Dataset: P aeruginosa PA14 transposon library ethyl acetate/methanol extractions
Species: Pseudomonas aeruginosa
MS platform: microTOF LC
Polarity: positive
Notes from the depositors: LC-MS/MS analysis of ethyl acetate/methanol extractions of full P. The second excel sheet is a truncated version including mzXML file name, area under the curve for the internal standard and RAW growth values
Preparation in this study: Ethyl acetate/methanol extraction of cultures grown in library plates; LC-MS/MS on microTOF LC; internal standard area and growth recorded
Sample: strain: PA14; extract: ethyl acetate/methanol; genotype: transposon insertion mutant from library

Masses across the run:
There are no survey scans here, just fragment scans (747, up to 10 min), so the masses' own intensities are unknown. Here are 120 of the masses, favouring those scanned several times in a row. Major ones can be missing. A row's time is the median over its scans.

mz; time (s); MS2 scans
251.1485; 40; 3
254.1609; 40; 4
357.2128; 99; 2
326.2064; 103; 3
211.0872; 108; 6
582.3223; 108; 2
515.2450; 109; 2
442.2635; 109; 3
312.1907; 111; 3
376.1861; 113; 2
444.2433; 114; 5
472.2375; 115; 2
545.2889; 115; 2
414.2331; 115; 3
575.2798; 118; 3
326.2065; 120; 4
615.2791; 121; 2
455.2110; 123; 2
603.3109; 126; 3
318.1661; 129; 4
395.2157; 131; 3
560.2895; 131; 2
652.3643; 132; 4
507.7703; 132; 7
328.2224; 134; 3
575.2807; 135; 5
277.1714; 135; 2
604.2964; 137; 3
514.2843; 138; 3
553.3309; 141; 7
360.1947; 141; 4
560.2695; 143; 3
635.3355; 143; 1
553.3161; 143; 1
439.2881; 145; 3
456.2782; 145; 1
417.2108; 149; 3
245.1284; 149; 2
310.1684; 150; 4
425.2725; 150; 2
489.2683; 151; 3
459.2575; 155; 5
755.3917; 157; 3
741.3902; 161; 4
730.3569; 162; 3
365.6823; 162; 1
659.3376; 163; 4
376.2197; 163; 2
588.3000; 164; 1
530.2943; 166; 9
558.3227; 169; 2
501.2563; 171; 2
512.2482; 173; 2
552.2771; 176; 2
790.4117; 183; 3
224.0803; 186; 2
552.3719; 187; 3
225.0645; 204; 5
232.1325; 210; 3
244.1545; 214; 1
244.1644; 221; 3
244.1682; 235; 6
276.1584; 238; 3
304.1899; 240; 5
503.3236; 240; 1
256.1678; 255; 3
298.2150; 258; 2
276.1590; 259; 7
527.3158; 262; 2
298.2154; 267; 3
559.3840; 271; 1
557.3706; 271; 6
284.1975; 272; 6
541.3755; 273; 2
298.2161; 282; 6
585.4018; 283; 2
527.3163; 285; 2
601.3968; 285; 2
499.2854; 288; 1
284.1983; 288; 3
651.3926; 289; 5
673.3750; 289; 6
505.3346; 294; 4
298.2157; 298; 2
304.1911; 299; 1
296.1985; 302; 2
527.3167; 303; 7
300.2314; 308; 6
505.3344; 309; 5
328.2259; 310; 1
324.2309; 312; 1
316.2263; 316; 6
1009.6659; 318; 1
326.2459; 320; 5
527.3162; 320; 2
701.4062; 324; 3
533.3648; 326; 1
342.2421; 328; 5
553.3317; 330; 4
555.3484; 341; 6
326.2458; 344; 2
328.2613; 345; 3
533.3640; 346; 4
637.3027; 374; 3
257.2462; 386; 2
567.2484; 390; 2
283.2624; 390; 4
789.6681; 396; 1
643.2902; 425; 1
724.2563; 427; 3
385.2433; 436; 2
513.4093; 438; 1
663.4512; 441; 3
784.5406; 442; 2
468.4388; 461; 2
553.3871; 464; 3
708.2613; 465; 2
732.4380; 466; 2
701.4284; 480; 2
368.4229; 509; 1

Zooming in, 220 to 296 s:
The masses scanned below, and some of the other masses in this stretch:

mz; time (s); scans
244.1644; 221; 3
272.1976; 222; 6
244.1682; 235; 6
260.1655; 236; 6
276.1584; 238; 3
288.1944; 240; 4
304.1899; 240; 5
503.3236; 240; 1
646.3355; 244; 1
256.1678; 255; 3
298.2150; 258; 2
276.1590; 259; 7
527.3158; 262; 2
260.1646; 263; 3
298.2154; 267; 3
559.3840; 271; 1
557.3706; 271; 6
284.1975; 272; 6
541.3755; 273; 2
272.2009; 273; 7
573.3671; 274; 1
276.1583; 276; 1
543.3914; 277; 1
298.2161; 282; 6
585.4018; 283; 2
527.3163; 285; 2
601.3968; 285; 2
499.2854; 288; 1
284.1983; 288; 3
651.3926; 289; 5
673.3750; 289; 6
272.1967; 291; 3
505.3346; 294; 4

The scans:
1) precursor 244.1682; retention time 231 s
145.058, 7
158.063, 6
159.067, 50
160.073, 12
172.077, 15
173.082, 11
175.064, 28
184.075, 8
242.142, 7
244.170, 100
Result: Ion C16H22NO+, likely [M+H]+ of C16H21NO; structure open. Likely class: Quinolines and derivatives.
Fragment ions: m/z 172.077 C11H10NO+ | m/z 244.170 precursor

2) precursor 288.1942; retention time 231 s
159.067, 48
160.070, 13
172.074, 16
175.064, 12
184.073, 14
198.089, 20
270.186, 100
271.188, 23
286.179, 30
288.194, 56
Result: Best ion formula, uncertain: C18H26NO2+. A better scan would help confirm this.
Fragment ions: m/z 172.074 C11H10NO+ | m/z 270.186 C18H24NO+ | m/z 288.194 precursor

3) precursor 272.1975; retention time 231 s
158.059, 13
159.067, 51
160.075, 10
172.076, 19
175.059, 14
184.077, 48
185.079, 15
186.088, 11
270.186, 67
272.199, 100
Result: Reads as magnesium adduct ion (MgC13H27N3Na+). A better scan would help confirm this.

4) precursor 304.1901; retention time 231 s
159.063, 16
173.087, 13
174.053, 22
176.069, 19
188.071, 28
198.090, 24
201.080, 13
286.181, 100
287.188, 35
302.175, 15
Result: Best ion formula, uncertain: C18H26NO3+.
Fragment ions: m/z 174.053 C10H8NO2+ | m/z 176.069 C10H10NO2+ | m/z 188.071 C11H10NO2+ | m/z 286.181 C18H24NO2+

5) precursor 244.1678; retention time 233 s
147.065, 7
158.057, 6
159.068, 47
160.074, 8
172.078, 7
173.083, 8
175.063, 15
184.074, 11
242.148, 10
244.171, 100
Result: Best ion formula, uncertain: C16H22NO+. A better scan would help confirm this.
Fragment ions: m/z 160.074 C10H10NO+ | m/z 244.171 precursor

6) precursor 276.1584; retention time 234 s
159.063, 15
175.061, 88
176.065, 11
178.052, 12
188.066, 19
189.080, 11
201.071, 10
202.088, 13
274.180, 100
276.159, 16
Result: Best ion formula, uncertain: C16H22NO3+. A better scan would help confirm this.

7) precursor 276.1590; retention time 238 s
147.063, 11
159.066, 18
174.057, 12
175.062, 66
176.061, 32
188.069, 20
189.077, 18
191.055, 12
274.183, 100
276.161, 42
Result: Ion C16H22NO3+, likely [M+H]+ of C16H21NO3; structure open. Likely class: Quinolines and derivatives. A better scan would help confirm this.
Fragment ions: m/z 174.057 C10H8NO2+ | m/z 188.069 C11H10NO2+ | m/z 276.161 precursor
Ranked candidates: 2-heptyl-1,3-dihydroxyquinolin-4-one, CCCCCCCc1c(O)c(=O)c2ccccc2n1O as [M+H]+ 11% | 1-hydroxy-2-(7-hydroxyheptyl)quinolin-1-ium-4-ol, OCCCCCCCc1cc(O)c2ccccc2[n+]1O as [M+H]+ 9% | 3-hydroxy-2-(7-hydroxyheptyl)-1H-quinolin-4-one, OCCCCCCCc1nc2ccccc2c(O)c1O as [M+H]+ (in silico) 9% | other 71%

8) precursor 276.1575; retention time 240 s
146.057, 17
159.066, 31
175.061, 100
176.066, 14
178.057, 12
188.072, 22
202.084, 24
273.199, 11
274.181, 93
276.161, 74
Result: Composition C16H22NO3+; not identified further.

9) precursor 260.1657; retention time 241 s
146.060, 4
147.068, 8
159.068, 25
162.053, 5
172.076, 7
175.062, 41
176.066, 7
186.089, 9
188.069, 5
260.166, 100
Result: Reads as calcium adduct ion (CaC15H26N+).

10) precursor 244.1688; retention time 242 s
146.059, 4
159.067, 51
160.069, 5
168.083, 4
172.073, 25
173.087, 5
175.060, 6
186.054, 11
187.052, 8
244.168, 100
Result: Best ion formula, uncertain: C16H22NO+. A better scan would help confirm this.

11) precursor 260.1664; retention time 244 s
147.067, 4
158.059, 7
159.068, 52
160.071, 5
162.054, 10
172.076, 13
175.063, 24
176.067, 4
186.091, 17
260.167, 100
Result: Reads as calcium adduct ion (CaC15H26N+).

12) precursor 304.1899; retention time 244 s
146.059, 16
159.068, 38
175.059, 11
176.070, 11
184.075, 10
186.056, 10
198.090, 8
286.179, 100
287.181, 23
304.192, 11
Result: Best ion formula, uncertain: C18H26NO3+.
Fragment ions: m/z 146.059 C9H8NO+ | m/z 176.070 C10H10NO2+ | m/z 286.179 C18H24NO2+ | m/z 304.192 precursor

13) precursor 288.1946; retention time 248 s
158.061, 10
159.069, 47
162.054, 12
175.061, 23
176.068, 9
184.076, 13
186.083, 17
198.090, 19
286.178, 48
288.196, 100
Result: Composition C18H26NO2+; not identified further.

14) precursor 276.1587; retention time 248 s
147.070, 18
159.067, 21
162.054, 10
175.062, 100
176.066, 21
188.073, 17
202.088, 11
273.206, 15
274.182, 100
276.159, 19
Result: Ion C16H22NO3+, likely [M+H]+ of C16H21NO3; structure open.

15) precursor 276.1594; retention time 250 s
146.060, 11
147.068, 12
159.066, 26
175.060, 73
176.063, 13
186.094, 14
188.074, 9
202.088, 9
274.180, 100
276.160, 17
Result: Ion C16H22NO3+, likely [M+H]+ of C16H21NO3; structure open. Some main peaks are unassigned, so the spectrum may be mixed.

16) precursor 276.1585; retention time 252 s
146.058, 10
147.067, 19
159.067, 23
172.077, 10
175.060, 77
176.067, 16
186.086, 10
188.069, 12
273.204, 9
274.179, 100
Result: Composition C16H22NO3+; not identified further. Some main peaks are unassigned, so the spectrum may be mixed.

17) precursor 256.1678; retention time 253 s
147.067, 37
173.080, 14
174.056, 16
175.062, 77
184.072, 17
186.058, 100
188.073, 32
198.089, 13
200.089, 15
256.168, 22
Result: Best ion formula, uncertain: C17H22NO+. A better scan would help confirm this. Some main peaks are unassigned, so the spectrum may be mixed.

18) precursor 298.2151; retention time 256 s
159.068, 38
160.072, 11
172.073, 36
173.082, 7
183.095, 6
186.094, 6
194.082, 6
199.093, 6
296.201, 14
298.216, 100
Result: Ion C20H28NO+, likely [M+H]+ of C20H27NO; structure open.

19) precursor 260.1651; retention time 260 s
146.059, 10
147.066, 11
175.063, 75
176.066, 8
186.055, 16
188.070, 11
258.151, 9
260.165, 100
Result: Ion C16H22NO2+, likely [M+H]+ of C16H21NO2; structure open.
Fragment ions: m/z 146.059 C9H8NO+ | m/z 188.070 C11H10NO2+ | m/z 260.165 precursor
Ranked candidates for C16H21NO2 [M+H]+: 2-heptyl-3-hydroxy-4(1H)-Quinolone, CCCCCCCc1nc2ccccc2c(O)c1O 39% | other 61%

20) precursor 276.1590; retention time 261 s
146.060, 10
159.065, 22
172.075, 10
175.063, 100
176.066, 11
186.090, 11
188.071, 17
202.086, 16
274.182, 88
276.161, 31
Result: Ion C16H22NO3+, likely [M+H]+ of C16H21NO3; structure open.
Fragment ions: m/z 146.060 C9H8NO+ | m/z 172.075 C11H10NO+ | m/z 186.090 C12H12NO+ | m/z 188.071 C11H10NO2+ | m/z 202.086 C12H12NO2+ | m/z 276.161 precursor
Ranked candidates: 2-heptyl-1,3-dihydroxyquinolin-4-one, CCCCCCCc1c(O)c(=O)c2ccccc2n1O as [M+H]+ 14% | 1-hydroxy-2-(7-hydroxyheptyl)quinolin-1-ium-4-ol, OCCCCCCCc1cc(O)c2ccccc2[n+]1O as [M+H]+ 11% | 3-hydroxy-2-(7-hydroxyheptyl)-1H-quinolin-4-one, OCCCCCCCc1nc2ccccc2c(O)c1O as [M+H]+ (in silico) 11% | other 64%

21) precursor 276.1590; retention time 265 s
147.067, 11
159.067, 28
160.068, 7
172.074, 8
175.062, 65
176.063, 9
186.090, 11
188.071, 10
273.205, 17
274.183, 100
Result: Ion C16H22NO3+, likely [M+H]+ of C16H21NO3; structure open.

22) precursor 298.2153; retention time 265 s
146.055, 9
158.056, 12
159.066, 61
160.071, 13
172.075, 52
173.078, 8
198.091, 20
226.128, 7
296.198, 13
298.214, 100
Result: Ion C20H28NO+, likely [M+H]+ of C20H27NO; structure open. A better scan would help confirm this.
Fragment ions: m/z 172.075 C11H10NO+ | m/z 198.091 C13H12NO+ | m/z 298.214 precursor
Ranked candidates for C20H27NO [M+H]+: 2-undec-3-enyl-1H-quinolin-4-one, CCCCCCCC=CCCc1cc(=O)c2ccccc2[nH]1 25% | 2-[(Z)-undec-4-enyl]-1H-quinolin-4-one, CCCCCCC=CCCCc1cc(=O)c2ccccc2[nH]1 8% | 3-ethyl-2-non-1-enyl-1H-quinolin-4-one, CCCCCCCC=Cc1[nH]c2ccccc2c(=O)c1CC 3% | other 64%

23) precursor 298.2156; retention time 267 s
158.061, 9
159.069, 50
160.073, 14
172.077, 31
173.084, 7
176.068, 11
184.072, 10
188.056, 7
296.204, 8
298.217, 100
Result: Ion C20H28NO+, likely [M+H]+ of C20H27NO; structure open. A better scan would help confirm this.
Fragment ions: m/z 158.061 C10H8NO+ | m/z 172.077 C11H10NO+ | m/z 298.217 precursor
Ranked candidates for C20H27NO [M+H]+: 2-[(Z)-undec-4-enyl]-1H-quinolin-4-one, CCCCCCC=CCCCc1cc(=O)c2ccccc2[nH]1 17% | 2-undec-3-enyl-1H-quinolin-4-one, CCCCCCCC=CCCc1cc(=O)c2ccccc2[nH]1 3% | other 80%

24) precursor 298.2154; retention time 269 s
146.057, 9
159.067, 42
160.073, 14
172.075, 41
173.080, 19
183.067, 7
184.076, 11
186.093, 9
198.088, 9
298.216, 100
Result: Ion C20H28NO+, likely [M+H]+ of C20H27NO; structure open. A better scan would help confirm this.
Fragment ions: m/z 172.075 C11H10NO+ | m/z 184.076 C12H10NO+ | m/z 186.093 C12H12NO+ | m/z 298.216 precursor

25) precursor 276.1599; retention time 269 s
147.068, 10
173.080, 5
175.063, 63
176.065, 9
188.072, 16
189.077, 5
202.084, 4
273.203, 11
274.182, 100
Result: Ion C16H22NO3+, likely [M+H]+ of C16H21NO3; structure open.

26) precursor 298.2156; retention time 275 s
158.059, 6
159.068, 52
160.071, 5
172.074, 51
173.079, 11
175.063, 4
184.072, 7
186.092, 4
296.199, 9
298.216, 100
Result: Tentatively CCCCCCCCC=CCc1cc(=O)c2ccccc2[nH]1 or a related isomer (C20H27NO, [M+H]+). Likely class: Quinolines and derivatives.
Fragment ions: m/z 158.059 C10H8NO+ | m/z 172.074 C11H10NO+ | m/z 186.092 C12H12NO+ | m/z 298.216 precursor

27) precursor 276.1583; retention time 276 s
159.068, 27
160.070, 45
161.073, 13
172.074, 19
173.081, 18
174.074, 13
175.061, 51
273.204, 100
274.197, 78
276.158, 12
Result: Best ion formula, uncertain: C16H22NO3+. Some main peaks are unassigned, so the spectrum may be mixed.

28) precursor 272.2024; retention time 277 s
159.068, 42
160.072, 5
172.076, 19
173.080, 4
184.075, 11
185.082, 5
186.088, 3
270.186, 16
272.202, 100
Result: [M+H]+ of C18H25NO; probably 2-Nonylquinolin-4(1h)-One, CCCCCCCCCc1cc(=O)c2ccccc2[nH]1 or a near isomer. Likely class: Quinolines and derivatives.
Fragment ions: m/z 172.076 C11H10NO+ | m/z 272.202 precursor
Ranked candidates for C18H25NO [M+H]+: 2-Nonylquinolin-4(1h)-One, CCCCCCCCCc1cc(=O)c2ccccc2[nH]1 33% | 3-methyl-2-octyl-1H-quinolin-4-one, CCCCCCCCc1[nH]c2ccccc2c(=O)c1C 4% | other 63%

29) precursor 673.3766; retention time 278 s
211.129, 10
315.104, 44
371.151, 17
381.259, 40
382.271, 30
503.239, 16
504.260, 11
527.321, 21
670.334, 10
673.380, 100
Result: Tentatively Rha-Rha-C10-C10, CCCCCCCC(CC(=O)O)OC(=O)CC(CCCCCCC)OC1OC(C)C(O)C(O)C1OC1OC(C)C(O)C(O)C1O or a related isomer (C32H58O13, [M+Na]+). Likely class: Fatty Acyls.
Fragment ions: m/z 211.129 C10H20NaO3+ | m/z 371.151 C14H27O11+ | m/z 381.259 C20H38NaO5+ | m/z 673.380 precursor

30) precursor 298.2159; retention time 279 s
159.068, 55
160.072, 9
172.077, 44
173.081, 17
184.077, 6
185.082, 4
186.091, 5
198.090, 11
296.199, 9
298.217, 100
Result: Tentatively CCCCCCCCC=CCc1cc(=O)c2ccccc2[nH]1 or a related isomer (C20H27NO, [M+H]+). Likely class: Quinolines and derivatives.
Fragment ions: m/z 172.077 C11H10NO+ | m/z 184.077 C12H10NO+ | m/z 186.091 C12H12NO+ | m/z 198.090 C13H12NO+ | m/z 298.217 precursor

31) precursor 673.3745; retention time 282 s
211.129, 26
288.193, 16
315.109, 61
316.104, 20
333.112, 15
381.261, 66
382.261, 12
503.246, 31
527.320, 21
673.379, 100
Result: Tentatively Rha-Rha-C10-C10, CCCCCCCC(CC(=O)O)OC(=O)CC(CCCCCCC)OC1OC(C)C(O)C(O)C1OC1OC(C)C(O)C(O)C1O or a related isomer (C32H58O13, [M+Na]+). Likely class: Fatty Acyls.
Fragment ions: m/z 211.129 C10H20NaO3+ | m/z 527.320 C26H48NaO9+ | m/z 673.379 precursor

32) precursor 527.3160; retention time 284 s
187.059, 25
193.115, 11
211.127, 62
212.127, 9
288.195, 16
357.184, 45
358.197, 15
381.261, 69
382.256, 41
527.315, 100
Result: [M+Na]+ of C26H48O9; probably Rha-C10-C10, CCCCCCCC(CC(=O)O)OC(=O)CC(CCCCCCC)OC1OC(C)C(O)C(O)C1O or a near isomer.
Fragment ions: m/z 381.261 C20H38NaO5+ | m/z 527.315 precursor
Ranked candidates for C26H48O9 [M+Na]+: Rha-C10-C10, CCCCCCCC(CC(=O)O)OC(=O)CC(CCCCCCC)OC1OC(C)C(O)C(O)C1O 44% | CCCCCCCCC(OC(=O)CC(CCCCCCC)OC1OC(C)C(O)C(O)C1O)C(=O)O 4% | other 52%

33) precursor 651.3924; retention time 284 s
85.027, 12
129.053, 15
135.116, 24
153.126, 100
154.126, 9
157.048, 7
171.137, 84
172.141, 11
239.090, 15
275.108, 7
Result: Appears at about the same time as scan 29, and the two masses fit one molecule, C32H58O13, as [M+Na]+ there and [M+H]+ here. Tentatively Rha-Rha-C10-C10, CCCCCCCC(CC(=O)O)OC(=O)CC(CCCCCCC)OC1OC(C)C(O)C(O)C1OC1OC(C)C(O)C(O)C1O or a related isomer (C32H58O13, [M+H]+). Likely class: Fatty Acyls.
Fragment ions: m/z 85.027 C4H5O2+ | m/z 135.116 C10H15+ | m/z 153.126 C10H17O+ | m/z 157.048 C7H9O4+ | m/z 171.137 C10H19O2+ | m/z 239.090 C12H15O5+ | m/z 275.108 C19H15O2+

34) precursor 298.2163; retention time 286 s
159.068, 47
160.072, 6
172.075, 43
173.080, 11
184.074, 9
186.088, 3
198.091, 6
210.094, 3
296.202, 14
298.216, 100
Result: Tentatively CCCCCCCCC=CCc1cc(=O)c2ccccc2[nH]1 or a related isomer (C20H27NO, [M+H]+). Likely class: Quinolines and derivatives.
Fragment ions: m/z 172.075 C11H10NO+ | m/z 198.091 C13H12NO+ | m/z 298.216 precursor

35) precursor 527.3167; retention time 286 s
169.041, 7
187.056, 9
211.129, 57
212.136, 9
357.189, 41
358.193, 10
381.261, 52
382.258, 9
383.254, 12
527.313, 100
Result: [M+Na]+ of C26H48O9; probably Rha-C10-C10, CCCCCCCC(CC(=O)O)OC(=O)CC(CCCCCCC)OC1OC(C)C(O)C(O)C1O or a near isomer. Likely class: Fatty Acyls.
Fragment ions: m/z 211.129 C10H20NaO3+ | m/z 381.261 C20H38NaO5+ | m/z 527.313 precursor

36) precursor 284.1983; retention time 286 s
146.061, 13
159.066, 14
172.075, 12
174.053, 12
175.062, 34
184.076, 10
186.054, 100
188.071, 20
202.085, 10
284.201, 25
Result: Reads as calcium adduct ion (CaC13H30N3O+).

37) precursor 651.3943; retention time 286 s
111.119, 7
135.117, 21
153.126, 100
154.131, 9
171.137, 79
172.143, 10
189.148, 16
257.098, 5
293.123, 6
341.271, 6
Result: Appears at about the same time as scan 29, and together they fit one molecule, C32H58O13, as [M+Na]+ there and [M+H]+ here. Tentatively Rha-Rha-C10-C10, CCCCCCCC(CC(=O)O)OC(=O)CC(CCCCCCC)OC1OC(C)C(O)C(O)C1OC1OC(C)C(O)C(O)C1O or a related isomer (C32H58O13, [M+H]+). Likely class: Fatty Acyls.
Fragment ions: m/z 135.117 C10H15+ | m/z 153.126 C10H17O+ | m/z 171.137 C10H19O2+ | m/z 189.148 C10H21O3+ | m/z 257.098 C19H13O+ | m/z 293.123 C12H21O8+ | m/z 341.271 C20H37O4+

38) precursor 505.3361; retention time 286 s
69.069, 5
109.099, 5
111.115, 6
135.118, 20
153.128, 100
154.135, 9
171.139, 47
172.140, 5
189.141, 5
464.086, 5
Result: [M+H]+ of C26H48O9; probably Rha-C10-C10, CCCCCCCC(CC(=O)O)OC(=O)CC(CCCCCCC)OC1OC(C)C(O)C(O)C1O or a near isomer. Likely class: Fatty Acyls.
Fragment ions: m/z 69.069 C5H9+ | m/z 111.115 C8H15+ | m/z 135.118 C10H15+ | m/z 153.128 C10H17O+ | m/z 171.139 C10H19O2+

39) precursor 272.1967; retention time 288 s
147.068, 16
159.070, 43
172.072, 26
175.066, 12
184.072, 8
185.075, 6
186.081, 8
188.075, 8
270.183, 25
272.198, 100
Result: Reads as magnesium adduct ion (MgC13H27N3Na+). A better scan would help confirm this.

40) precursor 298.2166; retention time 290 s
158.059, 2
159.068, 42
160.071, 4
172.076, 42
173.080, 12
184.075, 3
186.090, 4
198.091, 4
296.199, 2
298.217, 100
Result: Tentatively CCCCCCCCC=CCc1cc(=O)c2ccccc2[nH]1 or a related isomer (C20H27NO, [M+H]+).
Fragment ions: m/z 158.059 C10H8NO+ | m/z 172.076 C11H10NO+ | m/z 186.090 C12H12NO+ | m/z 198.091 C13H12NO+ | m/z 298.217 precursor

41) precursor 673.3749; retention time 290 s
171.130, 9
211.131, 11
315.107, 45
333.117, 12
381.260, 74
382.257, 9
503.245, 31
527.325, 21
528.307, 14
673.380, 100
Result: Tentatively Rha-Rha-C10-C10, CCCCCCCC(CC(=O)O)OC(=O)CC(CCCCCCC)OC1OC(C)C(O)C(O)C1OC1OC(C)C(O)C(O)C1O or a related isomer (C32H58O13, [M+Na]+). Likely class: Fatty Acyls.

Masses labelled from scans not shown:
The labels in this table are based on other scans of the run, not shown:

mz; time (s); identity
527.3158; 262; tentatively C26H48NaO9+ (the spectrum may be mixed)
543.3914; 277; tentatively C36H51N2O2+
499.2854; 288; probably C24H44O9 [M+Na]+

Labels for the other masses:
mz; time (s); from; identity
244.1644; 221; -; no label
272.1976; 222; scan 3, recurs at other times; probably a magnesium adduct ion (perhaps background, or a peak's tail)
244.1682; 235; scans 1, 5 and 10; probably C16H21NO [M+H]+
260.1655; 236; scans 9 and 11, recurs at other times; probably a calcium adduct ion (perhaps background, or a peak's tail)
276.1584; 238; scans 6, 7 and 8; probably C16H21NO3 [M+H]+
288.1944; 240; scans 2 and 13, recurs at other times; tentatively C18H26NO2+ (perhaps background, or a peak's tail)
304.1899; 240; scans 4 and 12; tentatively C18H26NO3+
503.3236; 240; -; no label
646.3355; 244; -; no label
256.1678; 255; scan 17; tentatively C17H22NO+ (the spectrum may be mixed)
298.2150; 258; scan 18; probably C20H27NO [M+H]+
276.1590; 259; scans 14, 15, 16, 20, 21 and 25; probably C16H21NO3 [M+H]+
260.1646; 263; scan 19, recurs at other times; probably C16H21NO2 [M+H]+ (perhaps background, or a peak's tail)
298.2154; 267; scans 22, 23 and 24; probably C20H27NO [M+H]+
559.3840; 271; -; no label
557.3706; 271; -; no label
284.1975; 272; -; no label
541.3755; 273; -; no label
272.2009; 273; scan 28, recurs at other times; likely 2-Nonylquinolin-4(1h)-One or an isomer, C18H25NO [M+H]+ (perhaps background, or a peak's tail)
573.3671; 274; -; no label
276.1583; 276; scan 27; tentatively C16H22NO3+ (the spectrum may be mixed)
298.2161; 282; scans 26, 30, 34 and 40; tentatively CCCCCCCCC=CCc1cc(=O)c2ccccc2[nH]1 or an isomer, C20H27NO [M+H]+
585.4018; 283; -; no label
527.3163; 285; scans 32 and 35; likely Rha-C10-C10 or an isomer, C26H48O9 [M+Na]+
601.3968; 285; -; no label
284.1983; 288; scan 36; probably a calcium adduct ion
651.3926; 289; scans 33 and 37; tentatively Rha-Rha-C10-C10 or an isomer, C32H58O13 [M+H]+
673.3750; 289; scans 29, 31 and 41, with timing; probably [M+Na]+ of the molecule that gives 651.3926 (tentatively Rha-Rha-C10-C10 or an isomer)
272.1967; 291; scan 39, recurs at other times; probably a magnesium adduct ion (perhaps background, or a peak's tail)
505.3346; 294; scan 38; likely Rha-C10-C10 or an isomer, C26H48O9 [M+H]+

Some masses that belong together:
- At 289 s, 2 masses probably come from one molecule, tentatively Rha-Rha-C10-C10 or an isomer (C32H58O13): 651.3926 [M+H]+ and 673.3750 [M+Na]+.